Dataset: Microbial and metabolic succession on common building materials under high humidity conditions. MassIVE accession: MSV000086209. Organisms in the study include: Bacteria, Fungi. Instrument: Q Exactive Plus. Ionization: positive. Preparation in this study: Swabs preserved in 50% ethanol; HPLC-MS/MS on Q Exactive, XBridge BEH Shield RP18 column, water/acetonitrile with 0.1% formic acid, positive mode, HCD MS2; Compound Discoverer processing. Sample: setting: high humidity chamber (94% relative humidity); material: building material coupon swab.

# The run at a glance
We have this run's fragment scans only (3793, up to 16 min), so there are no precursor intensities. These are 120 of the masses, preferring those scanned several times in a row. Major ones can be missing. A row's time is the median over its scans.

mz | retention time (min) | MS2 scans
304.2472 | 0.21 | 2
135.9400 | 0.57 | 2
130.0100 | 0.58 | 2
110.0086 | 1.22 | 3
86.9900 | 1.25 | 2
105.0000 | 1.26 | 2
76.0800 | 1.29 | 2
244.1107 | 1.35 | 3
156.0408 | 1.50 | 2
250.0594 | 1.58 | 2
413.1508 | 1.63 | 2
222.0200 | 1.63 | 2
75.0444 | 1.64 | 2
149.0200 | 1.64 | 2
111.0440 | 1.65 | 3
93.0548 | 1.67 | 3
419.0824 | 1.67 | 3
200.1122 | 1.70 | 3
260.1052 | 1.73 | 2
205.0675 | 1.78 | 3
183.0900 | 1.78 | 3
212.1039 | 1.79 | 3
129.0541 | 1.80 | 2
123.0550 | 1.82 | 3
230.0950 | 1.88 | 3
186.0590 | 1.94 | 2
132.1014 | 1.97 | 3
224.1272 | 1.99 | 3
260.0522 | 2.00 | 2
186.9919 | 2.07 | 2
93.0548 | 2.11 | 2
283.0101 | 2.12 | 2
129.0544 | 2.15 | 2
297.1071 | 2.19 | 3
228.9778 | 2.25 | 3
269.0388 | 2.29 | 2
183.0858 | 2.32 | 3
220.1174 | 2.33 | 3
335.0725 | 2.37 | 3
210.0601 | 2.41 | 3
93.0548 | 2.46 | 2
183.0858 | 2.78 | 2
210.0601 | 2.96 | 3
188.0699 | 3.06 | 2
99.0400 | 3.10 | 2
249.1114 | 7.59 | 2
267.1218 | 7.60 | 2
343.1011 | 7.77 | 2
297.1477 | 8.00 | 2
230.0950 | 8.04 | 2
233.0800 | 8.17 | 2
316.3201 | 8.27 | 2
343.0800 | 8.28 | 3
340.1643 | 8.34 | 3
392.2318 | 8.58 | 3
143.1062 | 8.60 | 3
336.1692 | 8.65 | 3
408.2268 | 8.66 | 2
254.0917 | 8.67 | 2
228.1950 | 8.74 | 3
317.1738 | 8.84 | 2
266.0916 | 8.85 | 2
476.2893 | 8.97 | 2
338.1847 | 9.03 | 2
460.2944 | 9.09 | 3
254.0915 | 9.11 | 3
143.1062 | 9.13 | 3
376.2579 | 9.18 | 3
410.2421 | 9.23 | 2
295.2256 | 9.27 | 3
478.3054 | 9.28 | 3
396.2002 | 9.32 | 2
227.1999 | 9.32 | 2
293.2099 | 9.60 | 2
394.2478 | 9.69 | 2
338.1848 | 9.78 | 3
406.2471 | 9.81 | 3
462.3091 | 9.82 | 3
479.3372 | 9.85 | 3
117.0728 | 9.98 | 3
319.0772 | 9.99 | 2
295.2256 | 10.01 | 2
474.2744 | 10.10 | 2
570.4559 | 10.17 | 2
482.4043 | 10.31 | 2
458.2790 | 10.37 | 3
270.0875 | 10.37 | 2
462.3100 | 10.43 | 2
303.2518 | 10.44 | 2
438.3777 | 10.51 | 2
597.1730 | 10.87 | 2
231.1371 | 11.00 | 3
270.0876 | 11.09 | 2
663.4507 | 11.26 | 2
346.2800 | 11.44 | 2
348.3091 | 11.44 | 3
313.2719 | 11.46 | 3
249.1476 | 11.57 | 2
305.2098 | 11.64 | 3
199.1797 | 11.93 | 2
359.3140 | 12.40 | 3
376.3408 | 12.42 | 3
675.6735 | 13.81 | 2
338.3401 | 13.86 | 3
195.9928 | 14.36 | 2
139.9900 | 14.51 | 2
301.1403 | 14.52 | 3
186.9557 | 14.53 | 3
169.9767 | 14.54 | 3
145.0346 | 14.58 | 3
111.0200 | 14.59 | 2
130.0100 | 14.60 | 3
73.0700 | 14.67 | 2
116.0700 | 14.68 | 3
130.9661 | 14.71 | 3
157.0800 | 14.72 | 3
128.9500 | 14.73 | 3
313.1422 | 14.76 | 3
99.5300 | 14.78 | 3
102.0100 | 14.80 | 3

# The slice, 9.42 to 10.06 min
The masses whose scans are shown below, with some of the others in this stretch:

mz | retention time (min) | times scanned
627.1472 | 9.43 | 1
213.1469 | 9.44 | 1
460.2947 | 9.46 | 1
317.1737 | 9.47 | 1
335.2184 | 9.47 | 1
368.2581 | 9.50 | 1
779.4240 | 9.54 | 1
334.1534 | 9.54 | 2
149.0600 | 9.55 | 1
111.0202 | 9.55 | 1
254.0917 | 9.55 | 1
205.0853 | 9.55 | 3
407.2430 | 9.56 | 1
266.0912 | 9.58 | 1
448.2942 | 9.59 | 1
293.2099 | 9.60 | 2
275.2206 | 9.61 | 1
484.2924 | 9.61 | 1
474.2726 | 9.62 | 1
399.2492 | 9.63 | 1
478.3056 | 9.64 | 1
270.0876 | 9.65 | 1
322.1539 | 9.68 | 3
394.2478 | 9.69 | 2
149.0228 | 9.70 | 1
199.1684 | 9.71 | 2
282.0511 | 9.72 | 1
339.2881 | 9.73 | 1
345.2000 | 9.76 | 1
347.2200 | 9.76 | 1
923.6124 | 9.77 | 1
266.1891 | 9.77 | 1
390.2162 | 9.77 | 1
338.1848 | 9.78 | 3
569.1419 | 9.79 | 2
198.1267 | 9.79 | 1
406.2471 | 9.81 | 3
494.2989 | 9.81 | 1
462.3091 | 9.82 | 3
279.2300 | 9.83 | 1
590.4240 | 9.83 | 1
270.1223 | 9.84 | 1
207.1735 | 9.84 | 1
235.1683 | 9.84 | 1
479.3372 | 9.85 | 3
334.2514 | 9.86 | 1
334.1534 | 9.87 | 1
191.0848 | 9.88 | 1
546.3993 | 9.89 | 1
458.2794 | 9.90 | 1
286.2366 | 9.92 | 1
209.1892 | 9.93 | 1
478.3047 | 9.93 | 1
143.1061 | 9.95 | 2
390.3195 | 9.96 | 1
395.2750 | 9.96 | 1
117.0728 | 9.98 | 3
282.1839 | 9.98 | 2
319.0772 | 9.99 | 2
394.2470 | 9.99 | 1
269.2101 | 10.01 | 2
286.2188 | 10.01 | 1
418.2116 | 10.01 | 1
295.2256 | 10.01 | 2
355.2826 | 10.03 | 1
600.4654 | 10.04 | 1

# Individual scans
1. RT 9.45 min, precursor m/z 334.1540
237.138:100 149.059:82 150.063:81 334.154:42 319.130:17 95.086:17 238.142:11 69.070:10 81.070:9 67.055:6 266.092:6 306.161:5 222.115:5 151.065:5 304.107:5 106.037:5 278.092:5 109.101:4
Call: Composition C20H20N3O2+; not identified further. May be an in-source fragment.
Peak assignments:
334.154 precursor
319.130 C19H17N3O2+•
306.161 C19H20N3O+ loss of CO
304.107 C18H14N3O2+ loss of C2H6
278.092 C16H12N3O2+ loss of C4H8
266.092 C15H12N3O2+ loss of C5H8
237.138 C16H17N2+ loss of C4H3NO2
149.059 C9H9O2+ loss of C11H11N3
109.101 C8H13+
95.086 C7H11+
81.070 C6H9+
69.070 C5H9+
67.055 C5H7+

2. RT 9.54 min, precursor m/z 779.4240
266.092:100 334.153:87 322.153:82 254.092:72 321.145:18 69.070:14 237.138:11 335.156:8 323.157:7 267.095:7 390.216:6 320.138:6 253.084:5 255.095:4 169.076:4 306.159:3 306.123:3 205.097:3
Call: Composition C48H55N6O4+; not identified further. Likely class: Indoles and derivatives.
Chance of each structure for C24H27N3O2 [2M+H]+:
C=CC(C)(C)c1[nH]c2cc(CC=C(C)C)ccc2c1C=c1nc(O)c(=C)nc1O: 0.21
C=CC(C)(C)c1[nH]c2ccc(CC=C(C)C)cc2c1C=c1nc(O)c(=C)[nH]c1=O: 0.07
C=CC(C)(C)c1[nH]c2c(CC=C(C)C)cccc2c1C=c1nc(O)c(=C)[nH]c1=O: 0.06
none of these: 0.66
Peak assignments:
390.216 C24H28N3O2+
321.145 C17H17N6O+
320.138 C19H18N3O2+
266.092 C15H12N3O2+
254.092 C14H12N3O2+
253.084 C12H9N6O+
237.138 C16H17N2+
69.070 C5H9+

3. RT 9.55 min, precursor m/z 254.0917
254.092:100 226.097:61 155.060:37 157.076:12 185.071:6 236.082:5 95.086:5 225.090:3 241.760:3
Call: Composition C14H12N3O2+; not identified further.
Peak assignments:
254.092 precursor
236.082 C14H10N3O+ loss of H2O
226.097 C13H12N3O+ loss of CO
185.071 C11H9N2O+ loss of C3H3NO
157.076 C10H9N2+ loss of C4H3NO2
155.060 C10H7N2+ loss of C4H5NO2

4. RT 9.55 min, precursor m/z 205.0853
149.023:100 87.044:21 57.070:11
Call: Composition C12H13O3+; not identified further.
Peak assignments:
149.023 C8H5O3+ loss of C4H8
87.044 C4H7O2+ loss of C8H6O
57.070 C4H9+ loss of C8H4O3

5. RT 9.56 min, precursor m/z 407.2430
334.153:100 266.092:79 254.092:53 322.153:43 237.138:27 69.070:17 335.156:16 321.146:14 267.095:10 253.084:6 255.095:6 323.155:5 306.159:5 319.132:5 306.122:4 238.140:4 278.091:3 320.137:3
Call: C24H31N4O2+; most likely C24H27N3O2 as [M+NH4]+. No structure assigned. Likely class: Indoles and derivatives.
Peak assignments:
334.153 C20H20N3O2+ loss of C4H11N
322.153 C19H20N3O2+ loss of C5H11N
321.146 C19H19N3O2+•
306.159 C19H20N3O+ loss of C5H11NO
266.092 C15H12N3O2+ loss of C9H19N
254.092 C14H12N3O2+ loss of C10H19N
237.138 C16H17N2+ loss of C8H14N2O2
69.070 C5H9+

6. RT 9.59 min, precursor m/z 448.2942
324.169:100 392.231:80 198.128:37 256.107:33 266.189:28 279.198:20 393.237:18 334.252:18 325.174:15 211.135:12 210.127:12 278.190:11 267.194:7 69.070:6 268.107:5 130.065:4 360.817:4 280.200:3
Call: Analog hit: echinulin | C=CC(C)(C)c1[nH]c2c(CC=C(C)C)cc(CC=C(C)C)cc2c1CC1NC(=O)C(C)NC1=O | [M+H]+ | delta -14.0157 | -CH2. Ion C28H38N3O2+, neutral C28H37N3O2. Suggests one CH2 fewer (demethylated form or lower homolog). Treat the relationship as a lead only.
Peak assignments:
392.231 C24H30N3O2+ loss of C4H8
334.252 C24H32N+ loss of C4H6N2O2
324.169 C19H22N3O2+ loss of C9H16
279.198 C20H25N+•
278.190 C20H24N+ loss of C8H14N2O2
268.107 C15H14N3O2+ loss of C13H24
266.189 C19H24N+ loss of C9H14N2O2
256.107 C14H14N3O2+ loss of C14H24
211.135 C15H17N+•
210.127 C15H16N+
198.128 C14H16N+
130.065 C9H8N+

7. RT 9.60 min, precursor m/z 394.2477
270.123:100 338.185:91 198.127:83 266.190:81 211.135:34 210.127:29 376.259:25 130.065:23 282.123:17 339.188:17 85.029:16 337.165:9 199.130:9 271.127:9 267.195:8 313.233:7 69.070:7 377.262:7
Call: C24H32N3O2+; most likely C24H31N3O2 as [M+H]+. No structure assigned. Likely class: Carboxylic acids and derivatives.
Chance of each structure for C24H31N3O2 [M+H]+:
tardioxopiperazine A, C=CC(C)(C)c1[nH]c2ccc(CC=C(C)C)cc2c1CC1N=C(O)C(C)N=C1O: 0.24
C=CC(C)(C)c1[nH]c2c(CC=C(C)C)cccc2c1CC1NC(=O)C(C)NC1=O: 0.20
CC(C)=CCC12CC3C(=O)NC(C)C(=O)N3C1(CC=C(C)C)Nc1ccccc12: 0.05
CC(C)=CCN1c2ccccc2C2(CC=C(C)C)CC3C(=O)NC(C)C(=O)N3C12: 0.04
none of these: 0.47
Peak assignments:
338.185 C20H24N3O2+ loss of C4H8
282.123 C16H16N3O2+ loss of C8H16
270.123 C15H16N3O2+ loss of C9H16
266.190 C19H24N+ loss of C5H8N2O2
211.135 C15H17N+•
210.127 C15H16N+ loss of C9H16N2O2
198.127 C14H16N+ loss of C10H16N2O2
130.065 C9H8N+
85.029 C4H5O2+
69.070 C5H9+

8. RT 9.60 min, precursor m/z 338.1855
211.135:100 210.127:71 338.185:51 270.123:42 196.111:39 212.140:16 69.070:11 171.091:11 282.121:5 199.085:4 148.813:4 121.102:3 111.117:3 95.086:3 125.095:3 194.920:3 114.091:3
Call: Ion formula probably C20H24N3O2+.
Peak assignments:
338.185 precursor
270.123 C15H16N3O2+ loss of C5H8
211.135 C15H17N+•
210.127 C15H16N+ loss of C5H8N2O2
196.111 C14H14N+ loss of C6H10N2O2
171.091 C11H11N2+ loss of C9H13NO2
69.070 C5H9+

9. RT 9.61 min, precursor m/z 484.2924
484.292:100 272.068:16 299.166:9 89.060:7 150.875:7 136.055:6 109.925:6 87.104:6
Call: [M+Na]+ of C29H39N3O2, probably echinulin, C=CC(C)(C)c1[nH]c2c(CC=C(C)C)cc(CC=C(C)C)cc2c1CC1N=C(O)C(C)N=C1O. Likely class: Carboxylic acids and derivatives. Another ion of the same compound would help confirm this.
Peak assignments:
484.292 precursor
299.166 C22H21N+•
272.068 C16H11NNaO2+

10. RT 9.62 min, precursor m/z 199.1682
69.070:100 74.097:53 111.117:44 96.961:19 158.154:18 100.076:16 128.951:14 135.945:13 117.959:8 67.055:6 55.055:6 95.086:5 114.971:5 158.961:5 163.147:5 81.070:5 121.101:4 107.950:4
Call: C12H23O2+; most likely C12H22O2 as [M+H]+. No structure assigned.
Peak assignments:
163.147 C12H19+ loss of 2 H2O
121.101 C9H13+
111.117 C8H15+ loss of C4H8O2
95.086 C7H11+ loss of C5H12O2
81.070 C6H9+ loss of C6H14O2
69.070 C5H9+ loss of C7H14O2
67.055 C5H7+ loss of C7H16O2
55.055 C4H7+ loss of C8H16O2

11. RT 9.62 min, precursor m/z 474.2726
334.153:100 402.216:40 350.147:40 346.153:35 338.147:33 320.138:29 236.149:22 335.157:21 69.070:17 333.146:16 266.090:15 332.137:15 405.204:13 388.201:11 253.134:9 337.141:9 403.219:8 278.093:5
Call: C29H36N3O3+; most likely C29H35N3O3 as [M+H]+. No structure assigned.
Peak assignments:
405.204 C24H27N3O3+•
402.216 C25H28N3O2+ loss of C4H8O
388.201 C24H26N3O2+ loss of C5H10O
346.153 C21H20N3O2+ loss of C8H16O
334.153 C20H20N3O2+ loss of C9H16O
332.137 C20H18N3O2+ loss of C9H18O
320.138 C19H18N3O2+ loss of C10H18O
278.093 C16H12N3O2+ loss of C13H24O
253.134 C16H17N2O+
69.070 C5H9+

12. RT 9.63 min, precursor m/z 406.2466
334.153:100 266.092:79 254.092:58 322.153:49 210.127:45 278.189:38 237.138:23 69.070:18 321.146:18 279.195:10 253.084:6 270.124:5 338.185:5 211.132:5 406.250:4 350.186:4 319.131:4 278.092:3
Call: Ion formula probably C25H32N3O2+.
Peak assignments:
406.250 precursor
350.186 C21H24N3O2+ loss of C4H8
338.185 C20H24N3O2+ loss of C5H8
334.153 C20H20N3O2+ loss of C5H12
322.153 C19H20N3O2+ loss of C6H12
321.146 C19H19N3O2+•
278.189 C20H24N+ loss of C5H8N2O2
270.124 C15H16N3O2+ loss of C10H16
266.092 C15H12N3O2+ loss of C10H20
254.092 C14H12N3O2+ loss of C11H20
237.138 C16H17N2+ loss of C9H15NO2
210.127 C15H16N+ loss of C10H16N2O2
69.070 C5H9+

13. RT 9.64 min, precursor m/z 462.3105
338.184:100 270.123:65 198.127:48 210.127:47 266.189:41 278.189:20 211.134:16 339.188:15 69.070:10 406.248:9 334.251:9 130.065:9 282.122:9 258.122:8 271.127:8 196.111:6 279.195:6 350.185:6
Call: [M+H]+ of C29H39N3O2, probably echinulin, C=CC(C)(C)c1[nH]c2c(CC=C(C)C)cc(CC=C(C)C)cc2c1CC1N=C(O)C(C)N=C1O. Likely class: Carboxylic acids and derivatives.
Chance of each structure for C29H39N3O2 [M+H]+:
echinulin, C=CC(C)(C)c1[nH]c2c(CC=C(C)C)cc(CC=C(C)C)cc2c1CC1N=C(O)C(C)N=C1O: 0.85
C=CC(C)(C)c1[nH]c2cc(CC=C(C)C)c(CC=C(C)C)cc2c1CC1NC(=O)C(C)NC1=O: 0.04
none of these: 0.11
Peak assignments:
406.248 C25H32N3O2+ loss of C4H8
350.185 C21H24N3O2+ loss of C8H16
338.184 C20H24N3O2+ loss of C9H16
334.251 C24H32N+ loss of C5H8N2O2
282.122 C16H16N3O2+ loss of C13H24
278.189 C20H24N+ loss of C9H16N2O2
270.123 C15H16N3O2+ loss of C14H24
266.189 C19H24N+ loss of C10H16N2O2
258.122 C14H16N3O2+
210.127 C15H16N+
198.127 C14H16N+
196.111 C14H14N+
130.065 C9H8N+ indolylmethyl (quinolinium)
69.070 C5H9+

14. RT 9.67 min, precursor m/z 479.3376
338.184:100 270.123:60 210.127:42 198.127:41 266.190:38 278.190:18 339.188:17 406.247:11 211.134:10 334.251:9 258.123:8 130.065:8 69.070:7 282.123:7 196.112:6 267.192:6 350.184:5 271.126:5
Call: Elutes with scan 13, and together they fit one molecule, C29H39N3O2, as [M+H]+ there and [M+NH4]+ here. That would make the ion C29H43N4O2+.
Chance of each structure for C29H39N3O2 [M+NH4]+:
echinulin, C=CC(C)(C)c1[nH]c2c(CC=C(C)C)cc(CC=C(C)C)cc2c1CC1N=C(O)C(C)N=C1O: 0.16
none of these: 0.84
Peak assignments:
406.247 C25H32N3O2+ loss of C4H11N
350.184 C21H24N3O2+ loss of C8H19N
338.184 C20H24N3O2+ loss of C9H19N
334.251 C24H32N+ loss of C5H11N3O2
282.123 C16H16N3O2+ loss of C13H27N
278.190 C20H24N+
270.123 C15H16N3O2+
266.190 C19H24N+
258.123 C14H16N3O2+
210.127 C15H16N+
198.127 C14H16N+
196.112 C14H14N+
130.065 C9H8N+
69.070 C5H9+

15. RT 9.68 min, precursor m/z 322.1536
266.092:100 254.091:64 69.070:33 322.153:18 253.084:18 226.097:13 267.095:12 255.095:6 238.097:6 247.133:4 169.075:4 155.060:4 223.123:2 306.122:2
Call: Composition C19H20N3O2+; not identified further. Likely class: Indoles and derivatives.
Peak assignments:
322.153 precursor
266.092 C15H12N3O2+ loss of C4H8
254.091 C14H12N3O2+ loss of C5H8
253.084 C14H11N3O2+•
238.097 C14H12N3O+ loss of C5H8O
226.097 C13H12N3O+ loss of C6H8O
69.070 C5H9+

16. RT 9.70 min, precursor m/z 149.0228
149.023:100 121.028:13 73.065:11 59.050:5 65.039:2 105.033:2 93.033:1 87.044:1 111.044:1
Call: Composition C8H5O3+; not identified further. May be an in-source fragment.
Peak assignments:
149.023 precursor
121.028 C7H5O2+ loss of CO
105.033 C7H5O+ loss of CO2
93.033 C6H5O+ loss of C2O2
65.039 C5H5+ loss of C3O3

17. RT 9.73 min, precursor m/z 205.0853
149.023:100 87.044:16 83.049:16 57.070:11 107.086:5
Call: Composition C12H13O3+; not identified further.
Peak assignments:
149.023 C8H5O3+ loss of C4H8
107.086 C8H11+ loss of C4H2O3
87.044 C4H7O2+ loss of C8H6O
83.049 C5H7O+ loss of C7H6O2
57.070 C4H9+ loss of C8H4O3

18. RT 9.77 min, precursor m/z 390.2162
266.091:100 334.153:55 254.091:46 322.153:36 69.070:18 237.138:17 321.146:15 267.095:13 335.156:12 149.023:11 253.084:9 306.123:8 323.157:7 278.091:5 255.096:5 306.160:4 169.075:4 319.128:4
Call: C24H28N3O2+; most likely C24H27N3O2 as [M+H]+. No structure assigned.
Chance of each structure for C24H27N3O2 [M+H]+:
C=CC(C)(C)c1[nH]c2c(CC=C(C)C)cccc2c1C=c1nc(O)c(=C)[nH]c1=O: 0.12
C=CC(C)(C)c1[nH]c2cc(CC=C(C)C)ccc2c1C=c1nc(O)c(=C)nc1O: 0.10
C=CC(C)(C)c1[nH]c2ccc(CC=C(C)C)cc2c1C=c1nc(O)c(=C)[nH]c1=O: 0.07
none of these: 0.71
Peak assignments:
334.153 C20H20N3O2+ loss of C4H8
321.146 C19H19N3O2+•
306.160 C19H20N3O+ loss of C5H8O
306.123 C18H16N3O2+ loss of C6H12
278.091 C16H12N3O2+ loss of C8H16
266.091 C15H12N3O2+ loss of C9H16
254.091 C14H12N3O2+ loss of C10H16
237.138 C16H17N2+ loss of C8H11NO2
169.075 C11H9N2+
69.070 C5H9+

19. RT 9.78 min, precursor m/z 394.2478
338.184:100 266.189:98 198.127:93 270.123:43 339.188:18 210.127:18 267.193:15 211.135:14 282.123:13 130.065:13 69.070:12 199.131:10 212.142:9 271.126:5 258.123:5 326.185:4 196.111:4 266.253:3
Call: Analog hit: echinulin | C=CC(C)(C)c1[nH]c2c(CC=C(C)C)cc(CC=C(C)C)cc2c1CC1NC(=O)C(C)NC1=O | [M+H]+ | delta -68.0626 | -C5H8. Likely C24H31N3O2, observed as [M+H]+. The scaffold is a hypothesis.
Peak assignments:
338.184 C20H24N3O2+ loss of C4H8
326.185 C19H24N3O2+ loss of C5H8
282.123 C16H16N3O2+ loss of C8H16
270.123 C15H16N3O2+ loss of C9H16
266.189 C19H24N+ loss of C5H8N2O2
258.123 C14H16N3O2+ loss of C10H16
212.142 C15H18N+ loss of C9H14N2O2
211.135 C15H17N+•
210.127 C15H16N+ loss of C9H16N2O2
198.127 C14H16N+ loss of C10H16N2O2
196.111 C14H14N+ loss of C10H18N2O2
130.065 C9H8N+

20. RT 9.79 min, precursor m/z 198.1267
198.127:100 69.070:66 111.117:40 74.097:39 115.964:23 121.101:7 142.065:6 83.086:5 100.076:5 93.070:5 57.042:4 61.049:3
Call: Precursor ion composition C14H16N+; no structure assigned.
Peak assignments:
198.127 precursor
142.065 C10H8N+ loss of C4H8
121.101 C9H13+ loss of C5H3N
93.070 C7H9+ loss of C7H7N
83.086 C6H11+ loss of C8H5N
69.070 C5H9+ loss of C9H7N

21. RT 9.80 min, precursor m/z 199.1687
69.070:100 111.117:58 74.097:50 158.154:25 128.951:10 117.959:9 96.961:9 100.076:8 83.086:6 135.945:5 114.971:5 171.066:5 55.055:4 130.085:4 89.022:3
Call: C12H23O2+; most likely C12H22O2 as [M+H]+. No structure assigned.
Peak assignments:
111.117 C8H15+ loss of C4H8O2
83.086 C6H11+ loss of C6H12O2
69.070 C5H9+ loss of C7H14O2
55.055 C4H7+ loss of C8H16O2

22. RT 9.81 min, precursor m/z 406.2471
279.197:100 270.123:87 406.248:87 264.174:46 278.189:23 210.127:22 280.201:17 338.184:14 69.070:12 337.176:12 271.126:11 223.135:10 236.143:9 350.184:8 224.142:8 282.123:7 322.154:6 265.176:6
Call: C25H32N3O2+; most likely C25H31N3O2 as [M+H]+. No structure assigned. Likely class: Carboxylic acids and derivatives.
Peak assignments:
406.248 precursor
350.184 C21H24N3O2+ loss of C4H8
322.154 C19H20N3O2+ loss of C6H12
282.123 C16H16N3O2+ loss of C9H16
279.197 C20H25N+•
278.189 C20H24N+ loss of C5H8N2O2
270.123 C15H16N3O2+ loss of C10H16
264.174 C19H22N+ loss of C6H10N2O2
236.143 C17H18N+ loss of C8H14N2O2
224.142 C16H18N+ loss of C9H14N2O2
210.127 C15H16N+ loss of C10H16N2O2
69.070 C5H9+

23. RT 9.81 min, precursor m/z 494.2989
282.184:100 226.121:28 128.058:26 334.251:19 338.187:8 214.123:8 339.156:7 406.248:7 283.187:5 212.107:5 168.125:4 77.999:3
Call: C29H40N3O4+; most likely C29H39N3O4 as [M+H]+. No structure assigned.
Chance of each structure for C29H39N3O4 [M+H]+:
C=CC(C)(C)C(=O)Nc1c(CC=C(C)C)cc(CC=C(C)C)cc1C(=O)CC1NC(=O)C(C)NC1=O: 0.16
none of these: 0.84
Peak assignments:
406.248 C25H32N3O2+ loss of C4H8O2
338.187 C20H24N3O2+ loss of C9H16O2
334.251 C24H32N+ loss of C5H8N2O4
282.184 C19H24NO+
226.121 C15H16NO+
214.123 C14H16NO+
212.107 C14H14NO+

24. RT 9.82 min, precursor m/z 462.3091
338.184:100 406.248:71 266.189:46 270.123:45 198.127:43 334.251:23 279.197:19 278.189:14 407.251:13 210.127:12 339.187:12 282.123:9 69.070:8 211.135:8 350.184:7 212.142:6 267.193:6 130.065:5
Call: echinulin, C29H39N3O2, [M+H]+, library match (level 2). SMILES C=CC(C)(C)c1[nH]c2c(CC=C(C)C)cc(CC=C(C)C)cc2c1CC1NC(=O)C(C)NC1=O Regioisomers cannot be ruled out by MS2. Belongs to Carboxylic acids and derivatives.
Peak assignments:
406.248 C25H32N3O2+ loss of C4H8
338.184 C20H24N3O2+ loss of C9H16
334.251 C24H32N+ loss of C5H8N2O2
282.123 C16H16N3O2+ loss of C13H24
279.197 C20H25N+•
278.189 C20H24N+ loss of C9H16N2O2
270.123 C15H16N3O2+ loss of C14H24
266.189 C19H24N+ loss of C10H16N2O2
212.142 C15H18N+
210.127 C15H16N+
198.127 C14H16N+
130.065 C9H8N+ indolylmethyl (quinolinium)

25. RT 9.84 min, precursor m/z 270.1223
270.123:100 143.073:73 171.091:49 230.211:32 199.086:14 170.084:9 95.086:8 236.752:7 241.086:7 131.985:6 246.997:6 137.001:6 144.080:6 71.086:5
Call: C15H16N3O2+; most likely C15H15N3O2 as [M+H]+. No structure assigned.
Chance of each structure for C15H15N3O2 [M+H]+:
CC1NC(=O)C2Cc3c([nH]c4ccccc34)CN2C1=O: 0.25
none of these: 0.75
Peak assignments:
270.123 precursor
199.086 C12H11N2O+ loss of C3H5NO
171.091 C11H11N2+ loss of C4H5NO2
170.084 C11H10N2+•
143.073 C10H9N+•
95.086 C7H11+ loss of C8H5N3O2
71.086 C5H11+ loss of C10H5N3O2

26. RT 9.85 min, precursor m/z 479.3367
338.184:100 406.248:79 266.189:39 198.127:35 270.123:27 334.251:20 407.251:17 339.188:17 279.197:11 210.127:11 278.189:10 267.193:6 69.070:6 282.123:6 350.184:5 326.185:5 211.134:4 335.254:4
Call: This mass peaks at the same time as that of scan 13, and the two masses fit one molecule, C29H39N3O2, as [M+H]+ there and [M+NH4]+ here. That would make the ion C29H43N4O2+.
Chance of each structure for C29H39N3O2 [M+NH4]+:
echinulin, C=CC(C)(C)c1[nH]c2c(CC=C(C)C)cc(CC=C(C)C)cc2c1CC1N=C(O)C(C)N=C1O: 0.16
none of these: 0.84
Peak assignments:
406.248 C25H32N3O2+ loss of C4H11N
350.184 C21H24N3O2+ loss of C8H19N
338.184 C20H24N3O2+ loss of C9H19N
334.251 C24H32N+ loss of C5H11N3O2
326.185 C19H24N3O2+ loss of C10H19N
282.123 C16H16N3O2+ loss of C13H27N
279.197 C20H25N+•
278.189 C20H24N+
270.123 C15H16N3O2+
266.189 C19H24N+
210.127 C15H16N+
198.127 C14H16N+
69.070 C5H9+

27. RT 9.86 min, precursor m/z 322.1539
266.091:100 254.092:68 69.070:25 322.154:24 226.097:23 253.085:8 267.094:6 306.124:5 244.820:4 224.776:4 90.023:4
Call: Composition C19H20N3O2+; not identified further. Likely class: Indoles and derivatives.
Peak assignments:
322.154 precursor
306.124 C18H16N3O2+ loss of CH4
266.091 C15H12N3O2+ loss of C4H8
254.092 C14H12N3O2+ loss of C5H8
226.097 C13H12N3O+ loss of C6H8O
69.070 C5H9+

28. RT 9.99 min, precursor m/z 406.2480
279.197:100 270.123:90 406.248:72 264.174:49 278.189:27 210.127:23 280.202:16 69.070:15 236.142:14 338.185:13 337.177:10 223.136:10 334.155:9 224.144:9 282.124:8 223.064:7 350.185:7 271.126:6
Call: C25H32N3O2+; most likely C25H31N3O2 as [M+H]+. No structure assigned. Likely class: Carboxylic acids and derivatives.
Peak assignments:
406.248 precursor
350.185 C21H24N3O2+ loss of C4H8
338.185 C20H24N3O2+ loss of C5H8
337.177 C20H23N3O2+•
334.155 C20H20N3O2+ loss of C5H12
282.124 C16H16N3O2+ loss of C9H16
279.197 C20H25N+•
278.189 C20H24N+ loss of C5H8N2O2
270.123 C15H16N3O2+ loss of C10H16
264.174 C19H22N+ loss of C6H10N2O2
236.142 C17H18N+ loss of C8H14N2O2
224.144 C16H18N+ loss of C9H14N2O2
210.127 C15H16N+ loss of C10H16N2O2
69.070 C5H9+

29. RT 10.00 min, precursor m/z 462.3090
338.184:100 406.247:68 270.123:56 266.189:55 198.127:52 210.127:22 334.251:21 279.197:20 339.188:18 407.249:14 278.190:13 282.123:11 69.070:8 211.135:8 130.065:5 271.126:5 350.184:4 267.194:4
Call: C29H39N3O2, [M+H]+: echinulin or an isomer (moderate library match). C=CC(C)(C)c1[nH]c2c(CC=C(C)C)cc(CC=C(C)C)cc2c1CC1NC(=O)C(C)NC1=O.
Peak assignments:
406.247 C25H32N3O2+ loss of C4H8
338.184 C20H24N3O2+ loss of C9H16
334.251 C24H32N+ loss of C5H8N2O2
282.123 C16H16N3O2+ loss of C13H24
279.197 C20H25N+•
278.190 C20H24N+ loss of C9H16N2O2
270.123 C15H16N3O2+ loss of C14H24
266.189 C19H24N+ loss of C10H16N2O2
210.127 C15H16N+
198.127 C14H16N+
130.065 C9H8N+

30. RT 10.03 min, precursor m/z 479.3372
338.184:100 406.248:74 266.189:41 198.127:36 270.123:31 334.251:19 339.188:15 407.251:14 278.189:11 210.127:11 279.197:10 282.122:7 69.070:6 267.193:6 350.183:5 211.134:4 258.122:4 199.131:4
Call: This mass peaks at the same time as that of scan 13, and together they fit one molecule, C29H39N3O2, as [M+H]+ there and [M+NH4]+ here. So this ion is probably C29H43N4O2+.
Chance of each structure for C29H39N3O2 [M+NH4]+:
echinulin, C=CC(C)(C)c1[nH]c2c(CC=C(C)C)cc(CC=C(C)C)cc2c1CC1N=C(O)C(C)N=C1O: 0.16
none of these: 0.84
Peak assignments:
406.248 C25H32N3O2+ loss of C4H11N
338.184 C20H24N3O2+ loss of C9H19N
334.251 C24H32N+ loss of C5H11N3O2
282.122 C16H16N3O2+ loss of C13H27N
278.189 C20H24N+
270.123 C15H16N3O2+
266.189 C19H24N+
210.127 C15H16N+
198.127 C14H16N+
69.070 C5H9+

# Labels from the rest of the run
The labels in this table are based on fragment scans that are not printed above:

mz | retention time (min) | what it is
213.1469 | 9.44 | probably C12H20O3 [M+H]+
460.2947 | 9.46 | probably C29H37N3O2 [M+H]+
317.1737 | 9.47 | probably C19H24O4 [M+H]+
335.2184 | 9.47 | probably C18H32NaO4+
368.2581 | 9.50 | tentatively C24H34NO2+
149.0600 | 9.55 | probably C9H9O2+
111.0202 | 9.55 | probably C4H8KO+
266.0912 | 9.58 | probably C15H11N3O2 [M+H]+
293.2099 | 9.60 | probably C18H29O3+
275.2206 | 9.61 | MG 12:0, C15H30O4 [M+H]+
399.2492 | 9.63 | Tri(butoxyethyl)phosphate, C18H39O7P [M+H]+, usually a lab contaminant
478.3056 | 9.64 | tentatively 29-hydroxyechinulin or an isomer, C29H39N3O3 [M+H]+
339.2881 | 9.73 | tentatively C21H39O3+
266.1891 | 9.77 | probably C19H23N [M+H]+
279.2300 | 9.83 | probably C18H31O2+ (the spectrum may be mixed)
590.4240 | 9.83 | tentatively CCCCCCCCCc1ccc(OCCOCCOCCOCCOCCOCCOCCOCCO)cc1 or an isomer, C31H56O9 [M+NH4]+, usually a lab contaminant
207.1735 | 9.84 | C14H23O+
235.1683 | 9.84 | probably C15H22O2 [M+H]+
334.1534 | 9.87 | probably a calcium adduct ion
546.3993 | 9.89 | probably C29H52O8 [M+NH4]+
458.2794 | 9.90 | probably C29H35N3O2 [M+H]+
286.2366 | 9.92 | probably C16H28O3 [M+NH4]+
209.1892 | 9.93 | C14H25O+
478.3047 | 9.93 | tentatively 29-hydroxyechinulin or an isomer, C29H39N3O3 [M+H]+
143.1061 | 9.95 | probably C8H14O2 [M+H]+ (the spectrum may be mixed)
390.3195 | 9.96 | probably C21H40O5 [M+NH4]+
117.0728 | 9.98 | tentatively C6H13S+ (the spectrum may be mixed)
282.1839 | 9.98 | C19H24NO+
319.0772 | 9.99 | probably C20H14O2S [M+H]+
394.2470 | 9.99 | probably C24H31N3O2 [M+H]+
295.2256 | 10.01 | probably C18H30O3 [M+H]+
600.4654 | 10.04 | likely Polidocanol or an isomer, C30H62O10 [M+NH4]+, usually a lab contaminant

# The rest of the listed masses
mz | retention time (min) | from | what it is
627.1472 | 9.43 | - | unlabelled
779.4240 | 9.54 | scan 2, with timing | probably [2M+H]+ of the molecule that gives 407.2430 (C24H27N3O2)
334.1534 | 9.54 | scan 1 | probably C20H20N3O2+
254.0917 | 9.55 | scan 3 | C14H12N3O2+
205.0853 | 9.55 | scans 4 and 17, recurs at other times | C12H13O3+ (perhaps background, or a peak's tail)
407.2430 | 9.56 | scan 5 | probably C24H27N3O2 [M+NH4]+
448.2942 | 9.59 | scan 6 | probably C28H37N3O2 [M+H]+
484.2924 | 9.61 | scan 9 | likely echinulin, C29H39N3O2 [M+Na]+
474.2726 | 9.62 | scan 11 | probably C29H35N3O3 [M+H]+
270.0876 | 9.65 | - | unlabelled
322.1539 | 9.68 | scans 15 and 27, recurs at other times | C19H20N3O2+ (perhaps background, or a peak's tail)
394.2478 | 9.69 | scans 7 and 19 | probably C24H31N3O2 [M+H]+
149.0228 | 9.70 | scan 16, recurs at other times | C8H5O3+ (perhaps background, or a peak's tail)
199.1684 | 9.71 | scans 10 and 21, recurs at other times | probably C12H22O2 [M+H]+ (perhaps background, or a peak's tail)
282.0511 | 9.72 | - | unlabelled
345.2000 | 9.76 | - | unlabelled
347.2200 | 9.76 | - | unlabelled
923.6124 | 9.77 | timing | probably [2M+H]+ of the molecule that gives 462.3091 (likely echinulin)
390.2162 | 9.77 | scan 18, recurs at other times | probably C24H27N3O2 [M+H]+ (perhaps background, or a peak's tail)
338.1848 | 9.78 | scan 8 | tentatively C20H24N3O2+
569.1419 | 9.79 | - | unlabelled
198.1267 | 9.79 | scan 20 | C14H16N+
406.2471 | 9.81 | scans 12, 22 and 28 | probably C25H31N3O2 [M+H]+
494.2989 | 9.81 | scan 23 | probably C29H39N3O4 [M+H]+
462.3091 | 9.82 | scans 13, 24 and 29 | likely echinulin, C29H39N3O2 [M+H]+
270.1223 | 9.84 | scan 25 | probably C15H15N3O2 [M+H]+
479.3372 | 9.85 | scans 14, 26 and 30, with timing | probably [M+NH4]+ of the molecule that gives 462.3091 (likely echinulin)
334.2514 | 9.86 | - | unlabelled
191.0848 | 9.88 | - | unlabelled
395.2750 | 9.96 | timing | probably [M+Na]+ of the molecule that gives 390.3195 (C21H40O5)
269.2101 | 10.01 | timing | probably [M+H]+ of the molecule that gives 286.2366 (C16H28O3)
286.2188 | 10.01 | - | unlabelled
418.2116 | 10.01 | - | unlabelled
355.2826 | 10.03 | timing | probably [M+H-H2O]+ of the molecule that gives 390.3195 (C21H40O5)

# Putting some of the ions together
- At 9.56 min, 2 masses probably come from one molecule, C24H27N3O2: 407.2430 [M+NH4]+ and 779.4240 [2M+H]+.
- At 9.82 min, 3 masses probably come from one molecule, likely echinulin (C29H39N3O2): 462.3091 [M+H]+, 479.3372 [M+NH4]+ and 923.6124 [2M+H]+.
- At 9.92 min, 2 masses probably come from one molecule, C16H28O3: 286.2366 [M+NH4]+ and 269.2101 [M+H]+.
- At 9.96 min, 3 masses probably come from one molecule, C21H40O5: 390.3195 [M+NH4]+, 395.2750 [M+Na]+ and 355.2826 [M+H-H2O]+.